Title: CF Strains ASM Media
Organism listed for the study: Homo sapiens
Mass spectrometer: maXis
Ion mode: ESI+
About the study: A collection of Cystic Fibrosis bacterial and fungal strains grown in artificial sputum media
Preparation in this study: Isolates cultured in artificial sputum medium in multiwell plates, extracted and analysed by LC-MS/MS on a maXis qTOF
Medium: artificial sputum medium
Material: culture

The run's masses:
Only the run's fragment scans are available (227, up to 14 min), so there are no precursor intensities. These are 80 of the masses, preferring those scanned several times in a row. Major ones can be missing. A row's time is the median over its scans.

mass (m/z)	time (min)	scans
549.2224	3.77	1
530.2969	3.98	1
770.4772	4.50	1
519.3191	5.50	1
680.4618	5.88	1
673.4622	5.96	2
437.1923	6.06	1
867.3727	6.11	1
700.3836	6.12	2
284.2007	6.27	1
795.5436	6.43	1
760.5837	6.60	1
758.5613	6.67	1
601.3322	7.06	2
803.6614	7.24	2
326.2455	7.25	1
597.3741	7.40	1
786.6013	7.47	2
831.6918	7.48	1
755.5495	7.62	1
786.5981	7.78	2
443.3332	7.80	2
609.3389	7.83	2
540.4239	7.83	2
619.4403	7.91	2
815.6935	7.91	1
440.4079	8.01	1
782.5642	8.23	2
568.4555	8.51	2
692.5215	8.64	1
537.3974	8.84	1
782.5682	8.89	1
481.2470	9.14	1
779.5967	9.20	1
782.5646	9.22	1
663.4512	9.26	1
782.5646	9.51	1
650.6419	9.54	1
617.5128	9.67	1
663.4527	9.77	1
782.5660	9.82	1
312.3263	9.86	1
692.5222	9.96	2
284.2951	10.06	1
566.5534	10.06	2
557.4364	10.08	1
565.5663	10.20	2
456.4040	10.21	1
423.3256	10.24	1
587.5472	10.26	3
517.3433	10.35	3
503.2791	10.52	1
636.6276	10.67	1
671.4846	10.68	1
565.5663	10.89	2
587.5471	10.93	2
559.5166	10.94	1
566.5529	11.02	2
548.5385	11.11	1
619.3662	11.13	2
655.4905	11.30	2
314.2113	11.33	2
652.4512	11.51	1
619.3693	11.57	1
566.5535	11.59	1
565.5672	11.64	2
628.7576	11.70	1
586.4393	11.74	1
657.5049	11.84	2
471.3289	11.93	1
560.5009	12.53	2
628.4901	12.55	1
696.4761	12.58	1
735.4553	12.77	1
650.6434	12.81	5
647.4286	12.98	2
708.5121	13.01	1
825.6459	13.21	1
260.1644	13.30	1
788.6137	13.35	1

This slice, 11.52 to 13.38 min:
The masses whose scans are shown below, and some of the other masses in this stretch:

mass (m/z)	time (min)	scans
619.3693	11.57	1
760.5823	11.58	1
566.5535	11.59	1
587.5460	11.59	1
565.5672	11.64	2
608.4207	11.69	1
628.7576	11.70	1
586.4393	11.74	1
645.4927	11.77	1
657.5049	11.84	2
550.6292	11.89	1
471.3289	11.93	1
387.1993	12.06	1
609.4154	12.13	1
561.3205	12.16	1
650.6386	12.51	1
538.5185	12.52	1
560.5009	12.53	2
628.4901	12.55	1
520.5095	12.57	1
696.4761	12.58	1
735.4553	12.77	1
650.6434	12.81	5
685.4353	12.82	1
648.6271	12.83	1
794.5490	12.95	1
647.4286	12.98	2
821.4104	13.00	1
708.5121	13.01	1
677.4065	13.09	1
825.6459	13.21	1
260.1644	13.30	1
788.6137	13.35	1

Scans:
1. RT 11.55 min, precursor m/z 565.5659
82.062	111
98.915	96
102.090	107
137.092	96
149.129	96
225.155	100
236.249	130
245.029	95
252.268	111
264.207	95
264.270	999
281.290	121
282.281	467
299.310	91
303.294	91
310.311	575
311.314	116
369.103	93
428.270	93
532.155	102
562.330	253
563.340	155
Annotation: Tentatively N-[2-(hexadecanoylamino)ethyl]octadecanamide, CCCCCCCCCCCCCCCCCC(=O)NCCNC(=O)CCCCCCCCCCCCCCC or a related isomer (C36H72N2O2, [M+H]+). This scan alone may not settle the call.
Peak formulas, by exact mass:
310.311 C20H40NO+
282.281 C18H36NO+
264.270 C18H34N+
252.268 C17H34N+
149.129 C6H17N2O2+

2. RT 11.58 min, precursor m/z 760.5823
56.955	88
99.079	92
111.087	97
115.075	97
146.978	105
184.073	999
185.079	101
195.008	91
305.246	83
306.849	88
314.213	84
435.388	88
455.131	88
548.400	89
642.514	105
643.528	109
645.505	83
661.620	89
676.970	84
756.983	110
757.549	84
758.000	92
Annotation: Likely the lipid PC 34:1 (C42H82NO8P, [M+H]+).
Peak formulas, by exact mass:
643.528 C41H71O5+
314.213 C20H28NO2+
305.246 C20H33O2+
184.073 C5H15NO4P+
115.075 C6H11O2+
99.079 C6H11O+

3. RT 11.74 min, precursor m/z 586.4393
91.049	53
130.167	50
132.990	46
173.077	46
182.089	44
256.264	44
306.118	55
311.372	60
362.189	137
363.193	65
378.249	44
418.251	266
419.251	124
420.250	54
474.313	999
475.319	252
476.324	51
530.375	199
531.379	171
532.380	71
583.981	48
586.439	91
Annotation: Best ion formula, uncertain: C38H56N3O2+. This scan alone may not settle the call.
Peak formulas, by exact mass:
586.439 C38H56N3O2+ precursor
530.375 C34H48N3O2+
474.313 C30H40N3O2+
418.251 C26H32N3O2+
362.189 C22H24N3O2+
256.264 C16H34NO+
91.049 C2H7N2O2+

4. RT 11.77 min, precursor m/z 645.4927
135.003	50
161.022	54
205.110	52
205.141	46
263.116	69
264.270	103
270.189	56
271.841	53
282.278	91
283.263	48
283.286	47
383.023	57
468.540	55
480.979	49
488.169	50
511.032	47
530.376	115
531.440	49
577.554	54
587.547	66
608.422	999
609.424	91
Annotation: Best ion formula, uncertain: C35H70N2O6P+. This scan alone may not settle the call. Some main peaks are unassigned, so the spectrum may be mixed.

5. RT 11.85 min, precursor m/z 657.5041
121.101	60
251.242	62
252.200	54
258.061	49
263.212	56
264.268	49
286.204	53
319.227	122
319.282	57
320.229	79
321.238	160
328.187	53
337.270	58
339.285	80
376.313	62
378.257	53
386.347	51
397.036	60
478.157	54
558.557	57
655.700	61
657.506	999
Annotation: Best ion formula, uncertain: C39H70NaO6+. This scan alone may not settle the call.

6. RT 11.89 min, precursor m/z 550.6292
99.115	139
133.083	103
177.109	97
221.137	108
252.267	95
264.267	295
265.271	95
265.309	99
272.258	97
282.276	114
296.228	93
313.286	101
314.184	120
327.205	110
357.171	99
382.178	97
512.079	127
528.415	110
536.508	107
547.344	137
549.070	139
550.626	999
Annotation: Best ion formula, uncertain: C38H80N+. Some main peaks are unassigned, so the spectrum may be mixed.

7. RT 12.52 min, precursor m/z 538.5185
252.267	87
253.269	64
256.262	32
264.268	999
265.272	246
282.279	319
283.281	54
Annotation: Level 3: Cer 18:1;O2/16:0 | C34H67NO3 | [M+H]+. Double-bond positions are not determined.
Peak formulas, by exact mass:
282.279 C18H36NO+
264.268 C18H34N+
252.267 C17H34N+

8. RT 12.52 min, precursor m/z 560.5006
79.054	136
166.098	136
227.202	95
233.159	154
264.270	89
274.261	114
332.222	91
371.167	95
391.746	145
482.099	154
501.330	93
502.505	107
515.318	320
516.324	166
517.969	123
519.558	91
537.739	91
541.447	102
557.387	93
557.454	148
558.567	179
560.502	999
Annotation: Appears at about the same time as scan 7, and the two masses fit one molecule, C34H67NO3, as [M+H]+ there and [M+Na]+ here. That would make the ion C34H67NNaO3+.

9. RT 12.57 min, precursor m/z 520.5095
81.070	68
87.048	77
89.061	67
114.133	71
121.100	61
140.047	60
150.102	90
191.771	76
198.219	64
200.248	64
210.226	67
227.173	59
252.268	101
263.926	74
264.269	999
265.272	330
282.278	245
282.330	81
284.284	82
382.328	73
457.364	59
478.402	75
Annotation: Appears at about the same time as scan 7, and the two masses fit one molecule, C34H67NO3, as [M+H]+ there and [M+H-H2O]+ here. [M+H-H2O]+ of Cer 18:1;O2/16:0, C34H67NO3 (rule-based lipid annotation).
Peak formulas, by exact mass:
282.278 C18H36NO+
264.269 C18H34N+
252.268 C17H34N+
81.070 C6H9+

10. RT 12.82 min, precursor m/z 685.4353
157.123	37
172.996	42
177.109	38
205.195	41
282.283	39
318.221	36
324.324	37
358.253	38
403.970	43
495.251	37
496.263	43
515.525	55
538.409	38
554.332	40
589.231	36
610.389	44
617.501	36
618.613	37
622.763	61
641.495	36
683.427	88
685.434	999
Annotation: Best ion formula, uncertain: C42H63NaO4P+. Another ion of the same compound would help confirm this.

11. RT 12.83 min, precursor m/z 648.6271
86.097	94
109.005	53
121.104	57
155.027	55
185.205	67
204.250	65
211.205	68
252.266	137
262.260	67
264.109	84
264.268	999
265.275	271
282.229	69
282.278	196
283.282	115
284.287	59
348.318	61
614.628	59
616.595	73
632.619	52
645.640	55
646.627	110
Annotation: Cer 18:1;O2/24:1, C42H81NO3, [M+H]+; ceramide by its class-specific fragments. Double-bond positions are not determined.
Peak formulas, by exact mass:
282.278 C18H36NO+
264.268 C18H34N+
211.205 C14H27O+

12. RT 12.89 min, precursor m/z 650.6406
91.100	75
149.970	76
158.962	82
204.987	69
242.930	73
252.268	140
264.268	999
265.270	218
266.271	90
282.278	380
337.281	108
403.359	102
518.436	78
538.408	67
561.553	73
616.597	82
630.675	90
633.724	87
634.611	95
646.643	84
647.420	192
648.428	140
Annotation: Likely the lipid Cer 42:1;O2 (C42H83NO3, [M+H]+).
Peak formulas, by exact mass:
634.611 C41H80NO3+
282.278 C18H36NO+
264.268 C18H34N+
252.268 C17H34N+

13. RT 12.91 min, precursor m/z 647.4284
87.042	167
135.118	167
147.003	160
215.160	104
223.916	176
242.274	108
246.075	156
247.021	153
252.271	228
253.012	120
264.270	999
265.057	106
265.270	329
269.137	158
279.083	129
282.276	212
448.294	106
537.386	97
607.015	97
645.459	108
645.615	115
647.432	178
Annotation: By mass alone: 135.118 C10H15+.

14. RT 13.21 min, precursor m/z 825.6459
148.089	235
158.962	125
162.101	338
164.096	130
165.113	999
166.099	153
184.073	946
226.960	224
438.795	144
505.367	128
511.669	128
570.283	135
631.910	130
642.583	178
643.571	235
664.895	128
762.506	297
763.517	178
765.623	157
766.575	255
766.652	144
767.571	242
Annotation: Best ion formula, uncertain: C45H91N2NaO7P+. Another ion of the same compound would help confirm this.
Peak formulas, by exact mass:
767.571 C41H81N2NaO7P+
766.575 C42H82NNaO7P+
765.623 C43H87N2NaO5P+
165.113 C7H17O4+

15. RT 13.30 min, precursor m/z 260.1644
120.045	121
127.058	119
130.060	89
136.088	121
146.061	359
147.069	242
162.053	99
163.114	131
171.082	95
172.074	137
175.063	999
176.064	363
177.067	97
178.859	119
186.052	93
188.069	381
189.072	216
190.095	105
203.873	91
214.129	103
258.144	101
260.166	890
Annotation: Likely 2-heptyl-3-hydroxy-4(1H)-Quinolone, CCCCCCCc1nc2ccccc2c(O)c1O or a close isomer (C16H21NO2, [M+H]+). This scan alone may not settle the call.
Structure candidates for C16H21NO2 [M+H]+, most likely first:
2-heptyl-3-hydroxy-4(1H)-Quinolone, CCCCCCCc1nc2ccccc2c(O)c1O 0.38
not listed 0.62
Peak formulas, by exact mass:
260.166 C16H22NO2+ precursor
188.069 C11H10NO2+
171.082 C12H11O+
146.061 C9H8NO+
120.045 C7H6NO+

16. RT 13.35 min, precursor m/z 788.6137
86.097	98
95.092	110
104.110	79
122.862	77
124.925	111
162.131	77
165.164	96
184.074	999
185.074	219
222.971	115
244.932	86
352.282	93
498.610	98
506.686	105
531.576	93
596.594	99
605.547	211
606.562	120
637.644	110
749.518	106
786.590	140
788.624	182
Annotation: PC 36:1, C44H86NO8P, [M+H]+; phosphatidylcholine by its class-specific fragments. Only the total of carbons and double bonds is known.
Peak formulas, by exact mass:
788.624 C44H87NO8P+ precursor
352.282 C21H38NO3+
184.074 C5H15NO4P+
165.164 C12H21+
86.097 C5H12N+

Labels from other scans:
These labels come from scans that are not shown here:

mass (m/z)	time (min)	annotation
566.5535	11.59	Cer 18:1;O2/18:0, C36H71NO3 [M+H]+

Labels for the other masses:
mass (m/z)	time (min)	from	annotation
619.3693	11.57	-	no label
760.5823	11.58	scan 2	likely PC 34:1, C42H82NO8P [M+H]+
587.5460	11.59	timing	probably [M+Na]+ of the molecule that gives 565.5672 (tentatively N-[2-(hexadecanoylamino)ethyl]octadecanamide or an isomer), usually a lab contaminant
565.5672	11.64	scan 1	tentatively N-[2-(hexadecanoylamino)ethyl]octadecanamide or an isomer, C36H72N2O2 [M+H]+, usually a lab contaminant
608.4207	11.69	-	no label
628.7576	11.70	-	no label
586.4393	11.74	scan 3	tentatively C38H56N3O2+
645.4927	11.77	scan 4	tentatively C35H70N2O6P+ (the spectrum may be mixed)
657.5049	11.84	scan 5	tentatively C39H70NaO6+
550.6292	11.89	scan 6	tentatively C38H80N+ (the spectrum may be mixed)
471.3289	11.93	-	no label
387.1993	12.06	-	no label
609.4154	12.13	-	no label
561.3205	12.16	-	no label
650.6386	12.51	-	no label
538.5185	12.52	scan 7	Cer 18:1;O2/16:0, C34H67NO3 [M+H]+
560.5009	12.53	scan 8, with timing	probably [M+Na]+ of the molecule that gives 538.5185 (Cer 18:1;O2/16:0)
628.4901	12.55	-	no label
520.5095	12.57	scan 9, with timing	probably [M+H-H2O]+ of the molecule that gives 538.5185 (Cer 18:1;O2/16:0)
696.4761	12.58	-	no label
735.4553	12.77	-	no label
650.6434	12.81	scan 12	likely Cer 42:1;O2, C42H83NO3 [M+H]+
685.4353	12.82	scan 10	tentatively C42H63NaO4P+
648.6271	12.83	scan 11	Cer 18:1;O2/24:1, C42H81NO3 [M+H]+
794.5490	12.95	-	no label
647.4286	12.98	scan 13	no label
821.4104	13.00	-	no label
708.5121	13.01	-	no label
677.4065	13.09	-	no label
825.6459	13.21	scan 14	tentatively C45H91N2NaO7P+
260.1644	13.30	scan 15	likely 2-heptyl-3-hydroxy-4(1H)-Quinolone or an isomer, C16H21NO2 [M+H]+
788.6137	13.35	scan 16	PC 36:1, C44H86NO8P [M+H]+

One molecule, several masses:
- At 11.64 min, 2 masses probably come from one molecule, tentatively N-[2-(hexadecanoylamino)ethyl]octadecanamide or an isomer (C36H72N2O2), usually a lab contaminant: 565.5672 [M+H]+ and 587.5460 [M+Na]+.
- At 12.52 min, 3 masses probably come from one molecule, Cer 18:1;O2/16:0 (C34H67NO3): 538.5185 [M+H]+, 560.5009 [M+Na]+ and 520.5095 [M+H-H2O]+.